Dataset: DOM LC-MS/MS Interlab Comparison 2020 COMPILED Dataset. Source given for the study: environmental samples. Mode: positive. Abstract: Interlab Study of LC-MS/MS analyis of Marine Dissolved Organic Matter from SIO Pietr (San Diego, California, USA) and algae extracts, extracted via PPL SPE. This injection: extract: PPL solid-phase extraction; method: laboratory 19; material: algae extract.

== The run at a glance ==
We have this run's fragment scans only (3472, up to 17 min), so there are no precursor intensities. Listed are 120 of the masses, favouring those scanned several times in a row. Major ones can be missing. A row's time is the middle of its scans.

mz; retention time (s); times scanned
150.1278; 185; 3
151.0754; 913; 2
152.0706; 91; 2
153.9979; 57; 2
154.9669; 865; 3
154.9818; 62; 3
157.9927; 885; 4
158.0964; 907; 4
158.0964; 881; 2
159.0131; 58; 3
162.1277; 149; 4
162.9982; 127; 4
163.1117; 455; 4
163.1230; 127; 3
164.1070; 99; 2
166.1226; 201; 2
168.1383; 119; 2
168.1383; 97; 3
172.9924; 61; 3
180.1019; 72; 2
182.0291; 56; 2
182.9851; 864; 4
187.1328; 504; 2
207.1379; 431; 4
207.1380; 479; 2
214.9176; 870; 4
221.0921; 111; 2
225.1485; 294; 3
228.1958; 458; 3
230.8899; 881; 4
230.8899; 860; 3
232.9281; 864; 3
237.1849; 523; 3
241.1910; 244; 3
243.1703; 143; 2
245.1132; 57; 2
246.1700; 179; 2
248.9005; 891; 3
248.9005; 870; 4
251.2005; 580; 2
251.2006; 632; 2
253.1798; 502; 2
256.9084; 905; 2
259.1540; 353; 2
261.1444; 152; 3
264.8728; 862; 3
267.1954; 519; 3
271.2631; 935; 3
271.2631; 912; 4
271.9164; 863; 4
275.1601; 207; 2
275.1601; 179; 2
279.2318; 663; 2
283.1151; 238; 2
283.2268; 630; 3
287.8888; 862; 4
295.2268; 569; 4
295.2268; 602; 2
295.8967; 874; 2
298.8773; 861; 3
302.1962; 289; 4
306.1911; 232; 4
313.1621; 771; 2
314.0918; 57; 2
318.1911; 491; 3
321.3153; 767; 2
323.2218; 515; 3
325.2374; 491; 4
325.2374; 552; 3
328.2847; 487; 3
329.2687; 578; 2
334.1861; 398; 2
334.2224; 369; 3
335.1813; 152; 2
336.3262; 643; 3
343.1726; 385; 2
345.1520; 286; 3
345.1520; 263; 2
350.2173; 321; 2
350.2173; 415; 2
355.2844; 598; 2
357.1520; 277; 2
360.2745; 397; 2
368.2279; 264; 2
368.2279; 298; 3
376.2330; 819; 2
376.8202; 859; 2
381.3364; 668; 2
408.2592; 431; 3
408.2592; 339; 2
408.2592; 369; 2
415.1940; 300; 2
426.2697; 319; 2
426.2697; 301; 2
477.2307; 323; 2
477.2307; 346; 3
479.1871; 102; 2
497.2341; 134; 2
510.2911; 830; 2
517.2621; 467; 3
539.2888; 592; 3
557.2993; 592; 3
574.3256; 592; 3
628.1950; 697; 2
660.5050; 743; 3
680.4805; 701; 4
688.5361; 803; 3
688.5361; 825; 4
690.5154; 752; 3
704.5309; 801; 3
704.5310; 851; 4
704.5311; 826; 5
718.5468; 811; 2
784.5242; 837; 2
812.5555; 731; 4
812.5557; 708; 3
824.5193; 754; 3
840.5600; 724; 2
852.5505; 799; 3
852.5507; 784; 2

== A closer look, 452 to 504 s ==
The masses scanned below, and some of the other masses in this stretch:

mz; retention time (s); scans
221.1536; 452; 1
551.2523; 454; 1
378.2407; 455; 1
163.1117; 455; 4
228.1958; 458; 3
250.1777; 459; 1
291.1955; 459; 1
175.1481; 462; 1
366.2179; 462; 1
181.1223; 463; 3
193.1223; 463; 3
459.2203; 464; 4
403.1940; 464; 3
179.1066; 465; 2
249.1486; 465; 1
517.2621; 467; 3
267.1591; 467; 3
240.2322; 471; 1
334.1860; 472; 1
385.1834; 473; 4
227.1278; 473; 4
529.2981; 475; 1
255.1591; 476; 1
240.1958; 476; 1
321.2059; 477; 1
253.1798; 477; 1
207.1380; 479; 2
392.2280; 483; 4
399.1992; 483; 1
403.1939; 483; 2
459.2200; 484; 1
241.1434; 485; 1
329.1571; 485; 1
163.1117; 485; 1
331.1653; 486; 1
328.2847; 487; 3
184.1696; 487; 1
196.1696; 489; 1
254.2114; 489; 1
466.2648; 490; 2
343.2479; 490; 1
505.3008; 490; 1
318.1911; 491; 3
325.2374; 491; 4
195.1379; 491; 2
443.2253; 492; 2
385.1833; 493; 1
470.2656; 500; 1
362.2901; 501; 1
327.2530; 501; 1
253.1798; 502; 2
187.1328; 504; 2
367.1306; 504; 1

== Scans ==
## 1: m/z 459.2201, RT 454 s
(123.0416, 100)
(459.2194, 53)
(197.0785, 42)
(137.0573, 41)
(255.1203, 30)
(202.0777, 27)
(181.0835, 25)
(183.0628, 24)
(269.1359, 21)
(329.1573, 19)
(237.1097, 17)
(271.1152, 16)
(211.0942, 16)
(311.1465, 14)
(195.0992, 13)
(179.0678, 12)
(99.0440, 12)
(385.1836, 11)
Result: Ion C20H36NaO10+, likely [M+Na]+ of C20H36O10; structure open. Confidence 0.75.
Annotated peaks: 99.0440: C5H7O2+ | 123.0416: C5H8NaO2+ | 137.0573: C6H10NaO2+ | 179.0678: C8H12NaO3+ | 181.0835: C8H14NaO3+ | 183.0628: C7H12NaO4+ | 195.0992: C9H16NaO3+ | 197.0785: C8H14NaO4+ | 211.0942: C9H16NaO4+ | 237.1097: C11H18NaO4+ | 255.1203: C11H20NaO5+ | 269.1359: C12H22NaO5+ | 271.1152: C11H20NaO6+ | 311.1465: C14H24NaO6+ | 329.1573: C14H26NaO7+ | 385.1836: C17H30NaO8+ | 459.2194: C20H36NaO10+ (precursor)

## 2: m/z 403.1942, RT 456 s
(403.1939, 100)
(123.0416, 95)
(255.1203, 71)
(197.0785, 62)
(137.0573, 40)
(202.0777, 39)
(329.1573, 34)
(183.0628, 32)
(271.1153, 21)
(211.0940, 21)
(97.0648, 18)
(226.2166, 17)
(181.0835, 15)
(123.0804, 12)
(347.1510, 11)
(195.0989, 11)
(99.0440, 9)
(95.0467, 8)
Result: Ion formula probably C17H32NaO9+. Confidence 0.64.
Annotated peaks: 95.0467: C4H8NaO+ | 97.0648: C6H9O+ | 99.0440: C5H7O2+ | 123.0416: C5H8NaO2+ | 137.0573: C6H10NaO2+ | 181.0835: C8H14NaO3+ | 183.0628: C7H12NaO4+ | 195.0989: C9H16NaO3+ | 197.0785: C8H14NaO4+ | 211.0940: C9H16NaO4+ | 255.1203: C11H20NaO5+ | 271.1153: C11H20NaO6+ | 329.1573: C14H26NaO7+ | 403.1939: C17H32NaO9+ (precursor)

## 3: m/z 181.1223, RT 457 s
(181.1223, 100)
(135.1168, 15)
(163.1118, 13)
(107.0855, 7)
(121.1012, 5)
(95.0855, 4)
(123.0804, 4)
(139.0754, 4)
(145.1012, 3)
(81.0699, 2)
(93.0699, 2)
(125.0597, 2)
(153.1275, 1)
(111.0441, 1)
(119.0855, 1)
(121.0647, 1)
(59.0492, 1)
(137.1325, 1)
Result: [M+H]+ of Dihydroactinidiolide (C11H16O2); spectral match. CC1(C)CCCC2(C)OC(=O)C=C12. (Organoheterocyclic compounds > Benzofurans).
Annotated peaks: 59.0492: C3H7O+ | 81.0699: C6H9+ | 93.0699: C7H9+ | 95.0855: C7H11+ | 107.0855: C8H11+ | 119.0855: C9H11+ | 125.0597: C7H9O2+ | 135.1168: C10H15+ | 137.1325: C10H17+ | 139.0754: C8H11O2+ | 145.1012: C11H13+ | 153.1275: C10H17O+ | 163.1118: C11H15O+ | 181.1223: C11H17O2+ (precursor)

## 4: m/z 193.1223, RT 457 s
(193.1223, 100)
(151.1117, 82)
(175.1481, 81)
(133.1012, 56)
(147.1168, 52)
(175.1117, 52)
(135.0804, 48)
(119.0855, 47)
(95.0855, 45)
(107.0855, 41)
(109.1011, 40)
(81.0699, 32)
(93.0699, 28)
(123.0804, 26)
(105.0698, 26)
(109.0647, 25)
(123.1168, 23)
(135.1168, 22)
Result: The ion is C12H17O2+. Confidence 1.00.
Structure candidates for C12H18O3 [M+H-H2O]+, most likely first: Jasmonic acid, CCC=CCC1C(=O)CCC1CC(=O)O (0.12) | something else (0.88)
Annotated peaks: 81.0699: C6H9+ | 93.0699: C7H9+ | 95.0855: C7H11+ | 105.0698: C8H9+ | 107.0855: C8H11+ | 109.0647: C7H9O+ | 109.1011: C8H13+ | 119.0855: C9H11+ | 133.1012: C10H13+ | 135.0804: C9H11O+ | 135.1168: C10H15+ | 147.1168: C11H15+ | 151.1117: C10H15O+ | 175.1117: C12H15O+ | 193.1223: C12H17O2+ (precursor)

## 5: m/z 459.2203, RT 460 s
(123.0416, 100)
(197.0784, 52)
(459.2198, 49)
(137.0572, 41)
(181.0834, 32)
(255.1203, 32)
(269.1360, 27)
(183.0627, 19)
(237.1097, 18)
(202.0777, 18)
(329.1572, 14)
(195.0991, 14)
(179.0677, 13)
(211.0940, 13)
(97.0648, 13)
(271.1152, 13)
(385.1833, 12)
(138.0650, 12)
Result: Reads as magnesium adduct ion (MgC16H38N3O8Cl+). Confidence 0.57.

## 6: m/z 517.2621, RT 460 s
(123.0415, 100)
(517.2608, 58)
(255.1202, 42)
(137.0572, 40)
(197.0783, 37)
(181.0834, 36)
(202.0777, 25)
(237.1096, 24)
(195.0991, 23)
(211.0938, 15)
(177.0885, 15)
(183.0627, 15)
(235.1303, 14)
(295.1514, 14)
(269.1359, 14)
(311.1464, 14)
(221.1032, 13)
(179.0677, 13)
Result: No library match. Ranked ion formulas (unconfirmed): C23H42NaO11+, score 0.37.

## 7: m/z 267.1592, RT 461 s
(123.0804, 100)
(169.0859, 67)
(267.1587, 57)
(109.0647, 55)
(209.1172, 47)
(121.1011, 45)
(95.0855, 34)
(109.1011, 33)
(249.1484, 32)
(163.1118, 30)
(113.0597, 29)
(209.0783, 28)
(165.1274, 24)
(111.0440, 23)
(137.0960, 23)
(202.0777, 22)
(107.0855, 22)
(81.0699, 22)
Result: The ion is C15H23O4+. Confidence 1.00.
Annotated peaks: 81.0699: C6H9+ | 95.0855: C7H11+ | 107.0855: C8H11+ | 109.0647: C7H9O+ | 109.1011: C8H13+ | 111.0440: C6H7O2+ | 113.0597: C6H9O2+ | 163.1118: C11H15O+ | 165.1274: C11H17O+ | 169.0859: C9H13O3+ | 209.1172: C12H17O3+ | 249.1484: C15H21O3+ | 267.1587: C15H23O4+ (precursor)

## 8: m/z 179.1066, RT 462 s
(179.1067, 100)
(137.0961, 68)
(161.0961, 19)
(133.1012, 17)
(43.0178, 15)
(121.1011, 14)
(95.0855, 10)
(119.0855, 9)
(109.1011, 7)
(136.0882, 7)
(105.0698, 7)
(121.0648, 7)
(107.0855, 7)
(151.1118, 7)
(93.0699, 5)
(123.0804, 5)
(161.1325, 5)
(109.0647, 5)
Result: The ion is C11H15O2+. Confidence 1.00. Class: Organooxygen compounds.
Annotated peaks: 43.0178: C2H3O+ | 93.0699: C7H9+ | 95.0855: C7H11+ | 105.0698: C8H9+ | 107.0855: C8H11+ | 109.0647: C7H9O+ | 109.1011: C8H13+ | 119.0855: C9H11+ | 121.0648: C8H9O+ | 133.1012: C10H13+ | 136.0882: C9H12O+• | 151.1118: C10H15O+ | 161.0961: C11H13O+ | 179.1067: C11H15O2+ (precursor)

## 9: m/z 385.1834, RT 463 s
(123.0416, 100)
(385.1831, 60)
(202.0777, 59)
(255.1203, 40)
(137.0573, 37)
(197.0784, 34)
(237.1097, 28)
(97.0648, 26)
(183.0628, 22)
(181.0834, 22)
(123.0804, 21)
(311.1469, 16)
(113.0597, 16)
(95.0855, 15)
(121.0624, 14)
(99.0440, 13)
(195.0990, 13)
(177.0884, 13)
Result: Ion formula probably C17H30NaO8+. Confidence 0.62.
Annotated peaks: 95.0855: C7H11+ | 97.0648: C6H9O+ | 99.0440: C5H7O2+ | 113.0597: C6H9O2+ | 121.0624: C6H10NaO+ | 123.0416: C5H8NaO2+ | 137.0573: C6H10NaO2+ | 177.0884: C9H14NaO2+ | 181.0834: C8H14NaO3+ | 183.0628: C7H12NaO4+ | 195.0990: C9H16NaO3+ | 197.0784: C8H14NaO4+ | 237.1097: C11H18NaO4+ | 255.1203: C11H20NaO5+ | 311.1469: C14H24NaO6+ | 385.1831: C17H30NaO8+ (precursor)

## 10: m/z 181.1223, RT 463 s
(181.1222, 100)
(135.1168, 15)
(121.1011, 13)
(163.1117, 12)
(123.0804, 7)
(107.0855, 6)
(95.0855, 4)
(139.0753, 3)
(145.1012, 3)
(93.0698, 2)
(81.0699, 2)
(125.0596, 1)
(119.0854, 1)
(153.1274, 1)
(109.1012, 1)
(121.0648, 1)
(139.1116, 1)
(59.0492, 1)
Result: C11H16O2, seen as [M+H]+. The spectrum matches Dihydroactinidiolide, CC1(C)CCCC2(C)OC(=O)C=C12 (MSI level 2).
Annotated peaks: 59.0492: C3H7O+ | 81.0699: C6H9+ | 93.0698: C7H9+ | 95.0855: C7H11+ | 107.0855: C8H11+ | 109.1012: C8H13+ | 119.0854: C9H11+ | 121.0648: C8H9O+ | 125.0596: C7H9O2+ | 135.1168: C10H15+ | 139.0753: C8H11O2+ | 145.1012: C11H13+ | 153.1274: C10H17O+ | 163.1117: C11H15O+ | 181.1222: C11H17O2+ (precursor)

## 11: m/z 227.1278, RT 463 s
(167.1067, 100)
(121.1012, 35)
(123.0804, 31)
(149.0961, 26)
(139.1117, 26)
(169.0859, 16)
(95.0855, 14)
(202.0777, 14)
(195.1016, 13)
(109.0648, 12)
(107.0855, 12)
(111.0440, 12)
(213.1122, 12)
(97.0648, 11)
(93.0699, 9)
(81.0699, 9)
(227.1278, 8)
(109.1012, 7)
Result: Ion C12H19O4+, likely [M+H]+ of C12H18O4; structure open. Confidence 0.94.
Annotated peaks: 81.0699: C6H9+ | 93.0699: C7H9+ | 95.0855: C7H11+ | 97.0648: C6H9O+ | 107.0855: C8H11+ | 109.0648: C7H9O+ | 109.1012: C8H13+ | 111.0440: C6H7O2+ | 139.1117: C9H15O+ | 149.0961: C10H13O+ | 167.1067: C10H15O2+ | 169.0859: C9H13O3+ | 195.1016: C11H15O3+ | 213.1122: C11H17O4+ | 227.1278: C12H19O4+ (precursor)

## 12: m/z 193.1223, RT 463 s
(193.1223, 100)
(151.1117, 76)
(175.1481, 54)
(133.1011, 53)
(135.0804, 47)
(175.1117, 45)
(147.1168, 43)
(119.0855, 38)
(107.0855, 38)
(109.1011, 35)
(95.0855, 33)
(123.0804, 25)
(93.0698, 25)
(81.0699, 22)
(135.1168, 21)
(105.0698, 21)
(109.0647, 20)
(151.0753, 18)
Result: The ion is C12H17O2+. Confidence 1.00.
Annotated peaks: 81.0699: C6H9+ | 93.0698: C7H9+ | 95.0855: C7H11+ | 105.0698: C8H9+ | 107.0855: C8H11+ | 109.0647: C7H9O+ | 109.1011: C8H13+ | 119.0855: C9H11+ | 133.1011: C10H13+ | 135.0804: C9H11O+ | 135.1168: C10H15+ | 147.1168: C11H15+ | 151.0753: C9H11O2+ | 151.1117: C10H15O+ | 175.1117: C12H15O+ | 193.1223: C12H17O2+ (precursor)

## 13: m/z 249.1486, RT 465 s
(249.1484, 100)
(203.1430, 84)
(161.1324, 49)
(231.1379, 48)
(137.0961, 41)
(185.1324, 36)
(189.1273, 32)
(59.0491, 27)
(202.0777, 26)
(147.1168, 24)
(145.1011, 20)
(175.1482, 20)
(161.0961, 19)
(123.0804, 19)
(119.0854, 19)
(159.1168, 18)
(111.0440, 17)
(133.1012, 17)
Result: The ion is C15H21O3+. Confidence 1.00.
Annotated peaks: 59.0491: C3H7O+ | 111.0440: C6H7O2+ | 119.0854: C9H11+ | 133.1012: C10H13+ | 145.1011: C11H13+ | 147.1168: C11H15+ | 159.1168: C12H15+ | 161.0961: C11H13O+ | 161.1324: C12H17+ | 175.1482: C13H19+ | 185.1324: C14H17+ | 189.1273: C13H17O+ | 203.1430: C14H19O+ | 231.1379: C15H19O2+ | 249.1484: C15H21O3+ (precursor)

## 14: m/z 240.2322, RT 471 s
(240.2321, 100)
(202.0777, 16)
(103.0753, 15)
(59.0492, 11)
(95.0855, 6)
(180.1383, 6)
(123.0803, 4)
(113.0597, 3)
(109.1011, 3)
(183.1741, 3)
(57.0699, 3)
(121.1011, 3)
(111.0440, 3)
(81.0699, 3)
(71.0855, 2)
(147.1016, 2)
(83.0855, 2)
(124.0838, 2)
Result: Ion formula probably C15H30NO+. This spectrum alone may not be enough to confirm it.

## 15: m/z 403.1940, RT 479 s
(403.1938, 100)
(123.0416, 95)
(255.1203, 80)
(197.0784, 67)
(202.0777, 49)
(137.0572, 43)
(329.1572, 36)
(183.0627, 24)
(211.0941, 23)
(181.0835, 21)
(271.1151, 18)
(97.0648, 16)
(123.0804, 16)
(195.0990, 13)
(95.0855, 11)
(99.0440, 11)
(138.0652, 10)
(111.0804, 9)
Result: Ion formula probably C17H32NaO9+. Confidence 0.64.
Annotated peaks: 95.0855: C7H11+ | 97.0648: C6H9O+ | 99.0440: C5H7O2+ | 111.0804: C7H11O+ | 123.0416: C5H8NaO2+ | 137.0572: C6H10NaO2+ | 181.0835: C8H14NaO3+ | 183.0627: C7H12NaO4+ | 195.0990: C9H16NaO3+ | 197.0784: C8H14NaO4+ | 211.0941: C9H16NaO4+ | 255.1203: C11H20NaO5+ | 271.1151: C11H20NaO6+ | 329.1572: C14H26NaO7+ | 403.1938: C17H32NaO9+ (precursor)

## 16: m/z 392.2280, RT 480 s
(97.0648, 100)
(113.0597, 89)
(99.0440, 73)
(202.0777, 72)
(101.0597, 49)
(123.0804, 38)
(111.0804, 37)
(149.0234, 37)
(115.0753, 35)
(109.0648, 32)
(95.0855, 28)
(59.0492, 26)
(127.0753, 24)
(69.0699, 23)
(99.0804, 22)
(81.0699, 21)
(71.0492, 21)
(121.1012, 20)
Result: Ion C18H34NO8+, likely [M+NH4]+ of C18H30O8; structure open. Confidence 0.82.
Annotated peaks: 59.0492: C3H7O+ | 69.0699: C5H9+ | 71.0492: C4H7O+ | 81.0699: C6H9+ | 95.0855: C7H11+ | 97.0648: C6H9O+ | 99.0440: C5H7O2+ | 99.0804: C6H11O+ | 101.0597: C5H9O2+ | 109.0648: C7H9O+ | 111.0804: C7H11O+ | 113.0597: C6H9O2+ | 115.0753: C6H11O2+ | 127.0753: C7H11O2+ | 149.0234: C8H5O3+

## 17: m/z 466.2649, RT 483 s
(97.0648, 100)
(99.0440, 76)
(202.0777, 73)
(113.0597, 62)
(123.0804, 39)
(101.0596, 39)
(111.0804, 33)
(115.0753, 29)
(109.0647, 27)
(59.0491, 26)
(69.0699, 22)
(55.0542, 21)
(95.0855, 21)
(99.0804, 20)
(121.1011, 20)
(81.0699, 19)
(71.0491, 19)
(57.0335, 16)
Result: Ion C21H40NO10+, likely [M+NH4]+ of C21H36O10; structure open. Confidence 0.89.
Annotated peaks: 55.0542: C4H7+ | 57.0335: C3H5O+ | 59.0491: C3H7O+ | 69.0699: C5H9+ | 71.0491: C4H7O+ | 81.0699: C6H9+ | 95.0855: C7H11+ | 97.0648: C6H9O+ | 99.0440: C5H7O2+ | 99.0804: C6H11O+ | 101.0596: C5H9O2+ | 109.0647: C7H9O+ | 111.0804: C7H11O+ | 113.0597: C6H9O2+ | 115.0753: C6H11O2+

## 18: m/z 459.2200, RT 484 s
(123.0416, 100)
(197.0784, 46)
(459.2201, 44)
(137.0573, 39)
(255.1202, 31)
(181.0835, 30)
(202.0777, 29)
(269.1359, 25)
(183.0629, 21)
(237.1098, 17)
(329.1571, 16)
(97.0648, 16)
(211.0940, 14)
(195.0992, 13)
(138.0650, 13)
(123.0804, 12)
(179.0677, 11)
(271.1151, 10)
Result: Ion C20H36NaO10+, likely [M+Na]+ of C20H36O10; structure open. Confidence 0.75.
Annotated peaks: 97.0648: C6H9O+ | 123.0416: C5H8NaO2+ | 137.0573: C6H10NaO2+ | 179.0677: C8H12NaO3+ | 181.0835: C8H14NaO3+ | 183.0629: C7H12NaO4+ | 195.0992: C9H16NaO3+ | 197.0784: C8H14NaO4+ | 211.0940: C9H16NaO4+ | 237.1098: C11H18NaO4+ | 255.1202: C11H20NaO5+ | 269.1359: C12H22NaO5+ | 271.1151: C11H20NaO6+ | 329.1571: C14H26NaO7+ | 459.2201: C20H36NaO10+ (precursor)

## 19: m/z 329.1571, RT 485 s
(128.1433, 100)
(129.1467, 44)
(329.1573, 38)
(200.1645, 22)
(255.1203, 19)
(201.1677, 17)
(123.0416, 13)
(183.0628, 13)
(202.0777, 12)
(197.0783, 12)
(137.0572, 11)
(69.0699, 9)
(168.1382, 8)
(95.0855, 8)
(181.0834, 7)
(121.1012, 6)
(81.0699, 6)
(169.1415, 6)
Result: Ion formula probably C14H26NaO7+. This scan alone may not settle the call. Some main peaks are unassigned, so the spectrum may be mixed.

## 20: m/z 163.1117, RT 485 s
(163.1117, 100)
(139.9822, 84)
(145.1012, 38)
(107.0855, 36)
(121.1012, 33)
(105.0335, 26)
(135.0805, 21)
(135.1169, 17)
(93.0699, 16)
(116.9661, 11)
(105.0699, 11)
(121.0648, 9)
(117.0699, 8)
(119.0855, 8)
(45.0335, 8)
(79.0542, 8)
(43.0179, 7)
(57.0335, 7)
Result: Ion formula probably C11H15O+. Confidence 0.84.
Annotated peaks: 43.0179: C2H3O+ | 45.0335: C2H5O+ | 57.0335: C3H5O+ | 79.0542: C6H7+ | 93.0699: C7H9+ | 105.0335: C7H5O+ | 105.0699: C8H9+ | 107.0855: C8H11+ | 117.0699: C9H9+ | 119.0855: C9H11+ | 121.0648: C8H9O+ | 135.0805: C9H11O+ | 135.1169: C10H15+ | 145.1012: C11H13+ | 163.1117: C11H15O+ (precursor)

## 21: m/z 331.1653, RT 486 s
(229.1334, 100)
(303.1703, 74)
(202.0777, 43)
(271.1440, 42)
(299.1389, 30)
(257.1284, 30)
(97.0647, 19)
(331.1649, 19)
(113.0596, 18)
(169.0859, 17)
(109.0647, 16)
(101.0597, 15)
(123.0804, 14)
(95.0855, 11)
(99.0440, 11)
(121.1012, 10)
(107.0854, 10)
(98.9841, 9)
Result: Ion formula probably C18H23N2O4+. This scan alone may not settle the call. Confidence 0.72.
Structure candidates for C18H22N2O4 [M+H]+, most likely first: CCC1=C(C)C(=O)NC1=Cc1[nH]c(C=O)c(CCC(=O)OC)c1C (0.14) | CCC1=C(C)C(=Cc2[nH]c(C=O)c(CCC(=O)OC)c2C)NC1=O (0.07) | something else (0.79)
Annotated peaks: 95.0855: C7H11+ | 97.0647: C6H9O+ | 99.0440: C5H7O2+ | 101.0597: C5H9O2+ | 107.0854: C8H11+ | 109.0647: C7H9O+ | 113.0596: C6H9O2+ | 169.0859: C9H13O3+ | 229.1334: C14H17N2O+ | 257.1284: C15H17N2O2+ | 271.1440: C16H19N2O2+ | 299.1389: C17H19N2O3+ | 303.1703: C17H23N2O3+ | 331.1649: C18H23N2O4+ (precursor)

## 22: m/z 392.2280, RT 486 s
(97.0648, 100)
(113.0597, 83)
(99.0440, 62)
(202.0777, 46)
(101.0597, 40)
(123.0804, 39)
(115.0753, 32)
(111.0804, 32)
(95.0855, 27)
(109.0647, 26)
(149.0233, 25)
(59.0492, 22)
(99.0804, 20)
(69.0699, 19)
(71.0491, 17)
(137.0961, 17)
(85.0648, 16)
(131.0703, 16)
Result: Ion C18H34NO8+, likely [M+NH4]+ of C18H30O8; structure open. Confidence 0.82.
Annotated peaks: 59.0492: C3H7O+ | 69.0699: C5H9+ | 71.0491: C4H7O+ | 85.0648: C5H9O+ | 95.0855: C7H11+ | 97.0648: C6H9O+ | 99.0440: C5H7O2+ | 99.0804: C6H11O+ | 101.0597: C5H9O2+ | 109.0647: C7H9O+ | 111.0804: C7H11O+ | 113.0597: C6H9O2+ | 115.0753: C6H11O2+ | 131.0703: C6H11O3+ | 149.0233: C8H5O3+

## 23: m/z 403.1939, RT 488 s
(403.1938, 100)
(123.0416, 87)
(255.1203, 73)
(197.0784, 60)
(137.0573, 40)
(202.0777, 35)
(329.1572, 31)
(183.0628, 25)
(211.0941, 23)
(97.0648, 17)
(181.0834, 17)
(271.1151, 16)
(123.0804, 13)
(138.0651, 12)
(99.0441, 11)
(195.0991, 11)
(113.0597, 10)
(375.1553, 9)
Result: Ion formula probably C17H32NaO9+. Confidence 0.64.
Annotated peaks: 97.0648: C6H9O+ | 99.0441: C5H7O2+ | 113.0597: C6H9O2+ | 123.0416: C5H8NaO2+ | 137.0573: C6H10NaO2+ | 181.0834: C8H14NaO3+ | 183.0628: C7H12NaO4+ | 195.0991: C9H16NaO3+ | 197.0784: C8H14NaO4+ | 211.0941: C9H16NaO4+ | 255.1203: C11H20NaO5+ | 271.1151: C11H20NaO6+ | 329.1572: C14H26NaO7+ | 403.1938: C17H32NaO9+ (precursor)

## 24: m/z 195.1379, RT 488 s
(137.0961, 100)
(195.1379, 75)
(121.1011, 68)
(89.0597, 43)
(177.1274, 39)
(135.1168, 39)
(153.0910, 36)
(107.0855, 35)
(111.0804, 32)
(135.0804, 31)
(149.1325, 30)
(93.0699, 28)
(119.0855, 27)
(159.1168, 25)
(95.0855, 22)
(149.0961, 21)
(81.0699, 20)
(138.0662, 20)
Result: Ion C12H19O2+, likely [M+H]+ of C12H18O2; structure open. Confidence 0.87.
Annotated peaks: 81.0699: C6H9+ | 93.0699: C7H9+ | 95.0855: C7H11+ | 107.0855: C8H11+ | 111.0804: C7H11O+ | 119.0855: C9H11+ | 135.0804: C9H11O+ | 135.1168: C10H15+ | 149.0961: C10H13O+ | 149.1325: C11H17+ | 153.0910: C9H13O2+ | 159.1168: C12H15+ | 177.1274: C12H17O+ | 195.1379: C12H19O2+ (precursor)

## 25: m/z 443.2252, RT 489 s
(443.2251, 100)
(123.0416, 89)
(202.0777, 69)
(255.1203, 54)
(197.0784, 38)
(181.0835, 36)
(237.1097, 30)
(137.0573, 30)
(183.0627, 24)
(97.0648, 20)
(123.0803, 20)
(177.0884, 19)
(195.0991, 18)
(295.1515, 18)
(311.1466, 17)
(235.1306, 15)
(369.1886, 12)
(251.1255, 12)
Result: Ion C20H36NaO9+, likely [M+Na]+ of C20H36O9; structure open. Confidence 0.73.
Annotated peaks: 97.0648: C6H9O+ | 123.0416: C5H8NaO2+ | 137.0573: C6H10NaO2+ | 177.0884: C9H14NaO2+ | 181.0835: C8H14NaO3+ | 183.0627: C7H12NaO4+ | 195.0991: C9H16NaO3+ | 197.0784: C8H14NaO4+ | 235.1306: C12H20NaO3+ | 237.1097: C11H18NaO4+ | 251.1255: C12H20NaO4+ | 255.1203: C11H20NaO5+ | 295.1515: C14H24NaO5+ | 311.1466: C14H24NaO6+ | 369.1886: C17H30NaO7+ | 443.2251: C20H36NaO9+ (precursor)

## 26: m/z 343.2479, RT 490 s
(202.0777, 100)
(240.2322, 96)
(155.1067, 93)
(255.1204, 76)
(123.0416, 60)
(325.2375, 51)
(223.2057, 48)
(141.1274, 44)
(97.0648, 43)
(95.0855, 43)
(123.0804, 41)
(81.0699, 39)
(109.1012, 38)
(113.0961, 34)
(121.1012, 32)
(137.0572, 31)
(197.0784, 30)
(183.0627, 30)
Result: Ion C19H35O5+, likely [M+H]+ of C19H34O5; structure open. Confidence 0.76.
Annotated peaks: 81.0699: C6H9+ | 95.0855: C7H11+ | 97.0648: C6H9O+ | 109.1012: C8H13+ | 113.0961: C7H13O+ | 141.1274: C9H17O+ | 155.1067: C9H15O2+ | 223.2057: C15H27O+ | 325.2375: C19H33O4+

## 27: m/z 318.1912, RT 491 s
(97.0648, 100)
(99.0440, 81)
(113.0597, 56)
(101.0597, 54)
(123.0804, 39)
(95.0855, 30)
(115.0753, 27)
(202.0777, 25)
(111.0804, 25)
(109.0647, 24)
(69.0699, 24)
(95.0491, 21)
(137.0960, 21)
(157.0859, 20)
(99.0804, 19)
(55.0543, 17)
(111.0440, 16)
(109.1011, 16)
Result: Ion C15H28NO6+, likely [M+NH4]+ of C15H24O6; structure open. Confidence 0.89.
Annotated peaks: 55.0543: C4H7+ | 69.0699: C5H9+ | 95.0491: C6H7O+ | 95.0855: C7H11+ | 97.0648: C6H9O+ | 99.0440: C5H7O2+ | 99.0804: C6H11O+ | 101.0597: C5H9O2+ | 109.0647: C7H9O+ | 109.1011: C8H13+ | 111.0440: C6H7O2+ | 111.0804: C7H11O+ | 113.0597: C6H9O2+ | 115.0753: C6H11O2+ | 157.0859: C8H13O3+

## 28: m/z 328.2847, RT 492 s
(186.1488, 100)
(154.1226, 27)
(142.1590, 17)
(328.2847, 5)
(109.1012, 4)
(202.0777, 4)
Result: Ion formula probably C19H38NO3+. Confidence 0.88.
Annotated peaks: 109.1012: C8H13+ | 142.1590: C9H20N+ | 154.1226: C9H16NO+ | 186.1488: C10H20NO2+ | 328.2847: C19H38NO3+ (precursor)

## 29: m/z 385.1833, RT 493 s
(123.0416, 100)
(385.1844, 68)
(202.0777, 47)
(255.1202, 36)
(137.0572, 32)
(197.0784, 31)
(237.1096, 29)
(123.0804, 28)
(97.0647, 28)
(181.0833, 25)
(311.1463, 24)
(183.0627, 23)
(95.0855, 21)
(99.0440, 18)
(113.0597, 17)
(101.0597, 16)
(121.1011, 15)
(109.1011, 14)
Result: Ion formula probably C17H30NaO8+. Confidence 0.62.
Annotated peaks: 95.0855: C7H11+ | 97.0647: C6H9O+ | 99.0440: C5H7O2+ | 101.0597: C5H9O2+ | 109.1011: C8H13+ | 113.0597: C6H9O2+ | 123.0416: C5H8NaO2+ | 137.0572: C6H10NaO2+ | 181.0833: C8H14NaO3+ | 183.0627: C7H12NaO4+ | 197.0784: C8H14NaO4+ | 237.1096: C11H18NaO4+ | 255.1202: C11H20NaO5+ | 311.1463: C14H24NaO6+ | 385.1844: C17H30NaO8+ (precursor)

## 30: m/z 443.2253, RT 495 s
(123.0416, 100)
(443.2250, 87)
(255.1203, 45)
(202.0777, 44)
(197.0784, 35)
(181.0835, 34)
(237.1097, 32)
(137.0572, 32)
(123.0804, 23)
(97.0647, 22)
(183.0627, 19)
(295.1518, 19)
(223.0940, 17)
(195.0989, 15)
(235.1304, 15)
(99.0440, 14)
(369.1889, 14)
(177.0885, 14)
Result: Ion C20H36NaO9+, likely [M+Na]+ of C20H36O9; structure open. Confidence 0.73.
Annotated peaks: 97.0647: C6H9O+ | 99.0440: C5H7O2+ | 123.0416: C5H8NaO2+ | 137.0572: C6H10NaO2+ | 177.0885: C9H14NaO2+ | 181.0835: C8H14NaO3+ | 183.0627: C7H12NaO4+ | 195.0989: C9H16NaO3+ | 197.0784: C8H14NaO4+ | 223.0940: C10H16NaO4+ | 235.1304: C12H20NaO3+ | 237.1097: C11H18NaO4+ | 255.1203: C11H20NaO5+ | 295.1518: C14H24NaO5+ | 369.1889: C17H30NaO7+ | 443.2250: C20H36NaO9+ (precursor)

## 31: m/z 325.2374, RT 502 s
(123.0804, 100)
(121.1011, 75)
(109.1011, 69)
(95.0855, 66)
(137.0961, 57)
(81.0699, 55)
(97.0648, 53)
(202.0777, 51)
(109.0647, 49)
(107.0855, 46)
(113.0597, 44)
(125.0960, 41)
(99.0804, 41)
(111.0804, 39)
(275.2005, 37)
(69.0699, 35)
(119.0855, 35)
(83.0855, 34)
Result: This mass peaks at the same time as that of scan 26, and together they fit one molecule, C19H34O5, as [M+H]+ there and [M+H-H2O]+ here. So this ion is probably C19H33O4+.
Annotated peaks: 69.0699: C5H9+ | 81.0699: C6H9+ | 83.0855: C6H11+ | 95.0855: C7H11+ | 97.0648: C6H9O+ | 99.0804: C6H11O+ | 107.0855: C8H11+ | 109.0647: C7H9O+ | 109.1011: C8H13+ | 111.0804: C7H11O+ | 113.0597: C6H9O2+ | 119.0855: C9H11+ | 275.2005: C18H27O2+

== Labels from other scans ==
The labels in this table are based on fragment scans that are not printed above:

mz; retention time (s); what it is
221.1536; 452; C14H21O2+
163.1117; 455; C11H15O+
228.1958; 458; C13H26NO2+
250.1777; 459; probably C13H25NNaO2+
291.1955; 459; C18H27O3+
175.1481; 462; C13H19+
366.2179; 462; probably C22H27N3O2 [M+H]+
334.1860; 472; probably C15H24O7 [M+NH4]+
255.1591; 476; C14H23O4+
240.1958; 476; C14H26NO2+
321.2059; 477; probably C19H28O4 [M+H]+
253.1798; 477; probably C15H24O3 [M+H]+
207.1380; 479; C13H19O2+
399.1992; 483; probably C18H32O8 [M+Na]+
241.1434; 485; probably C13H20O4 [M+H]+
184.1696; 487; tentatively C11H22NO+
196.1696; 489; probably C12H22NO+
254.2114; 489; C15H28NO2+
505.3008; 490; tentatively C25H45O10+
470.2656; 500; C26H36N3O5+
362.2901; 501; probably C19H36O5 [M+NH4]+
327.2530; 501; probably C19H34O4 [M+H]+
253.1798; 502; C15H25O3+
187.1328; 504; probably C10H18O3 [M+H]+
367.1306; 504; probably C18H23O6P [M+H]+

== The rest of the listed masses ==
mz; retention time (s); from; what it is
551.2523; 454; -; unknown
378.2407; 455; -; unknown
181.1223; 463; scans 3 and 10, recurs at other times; putatively Dihydroactinidiolide, C11H16O2 [M+H]+ (perhaps background, or a peak's tail)
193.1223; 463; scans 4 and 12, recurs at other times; C12H17O2+ (perhaps background, or a peak's tail)
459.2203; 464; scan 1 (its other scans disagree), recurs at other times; probably C20H36O10 [M+Na]+ (perhaps background, or a peak's tail)
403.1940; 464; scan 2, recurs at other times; tentatively C17H32NaO9+ (perhaps background, or a peak's tail)
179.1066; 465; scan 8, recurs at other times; C11H15O2+ (perhaps background, or a peak's tail)
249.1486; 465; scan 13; C15H21O3+
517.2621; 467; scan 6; unknown
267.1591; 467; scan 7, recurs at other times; C15H23O4+ (perhaps background, or a peak's tail)
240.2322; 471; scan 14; tentatively C15H30NO+
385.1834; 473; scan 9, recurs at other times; tentatively C17H30NaO8+ (perhaps background, or a peak's tail)
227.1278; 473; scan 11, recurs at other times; probably C12H18O4 [M+H]+ (perhaps background, or a peak's tail)
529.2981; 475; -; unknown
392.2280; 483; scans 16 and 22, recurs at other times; probably C18H30O8 [M+NH4]+ (perhaps background, or a peak's tail)
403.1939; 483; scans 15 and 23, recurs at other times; tentatively C17H32NaO9+ (perhaps background, or a peak's tail)
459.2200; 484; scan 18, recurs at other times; probably C20H36O10 [M+Na]+ (perhaps background, or a peak's tail)
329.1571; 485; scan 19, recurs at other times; tentatively C14H26NaO7+ (the spectrum may be mixed) (perhaps background, or a peak's tail)
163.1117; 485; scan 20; tentatively C11H15O+
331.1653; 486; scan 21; tentatively C18H23N2O4+
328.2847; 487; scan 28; tentatively C19H38NO3+
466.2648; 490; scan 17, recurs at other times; probably C21H36O10 [M+NH4]+ (perhaps background, or a peak's tail)
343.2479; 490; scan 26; probably C19H34O5 [M+H]+
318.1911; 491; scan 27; probably C15H24O6 [M+NH4]+
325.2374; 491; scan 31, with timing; probably [M+H-H2O]+ of the molecule that gives 343.2479 (C19H34O5)
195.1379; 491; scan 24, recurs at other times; probably C12H18O2 [M+H]+ (perhaps background, or a peak's tail)
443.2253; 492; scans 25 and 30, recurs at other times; probably C20H36O9 [M+Na]+ (perhaps background, or a peak's tail)
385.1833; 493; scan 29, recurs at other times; tentatively C17H30NaO8+ (perhaps background, or a peak's tail)

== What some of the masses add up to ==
- At 490 s, 2 masses probably come from one molecule, C19H34O5: 343.2479 [M+H]+ and 325.2374 [M+H-H2O]+.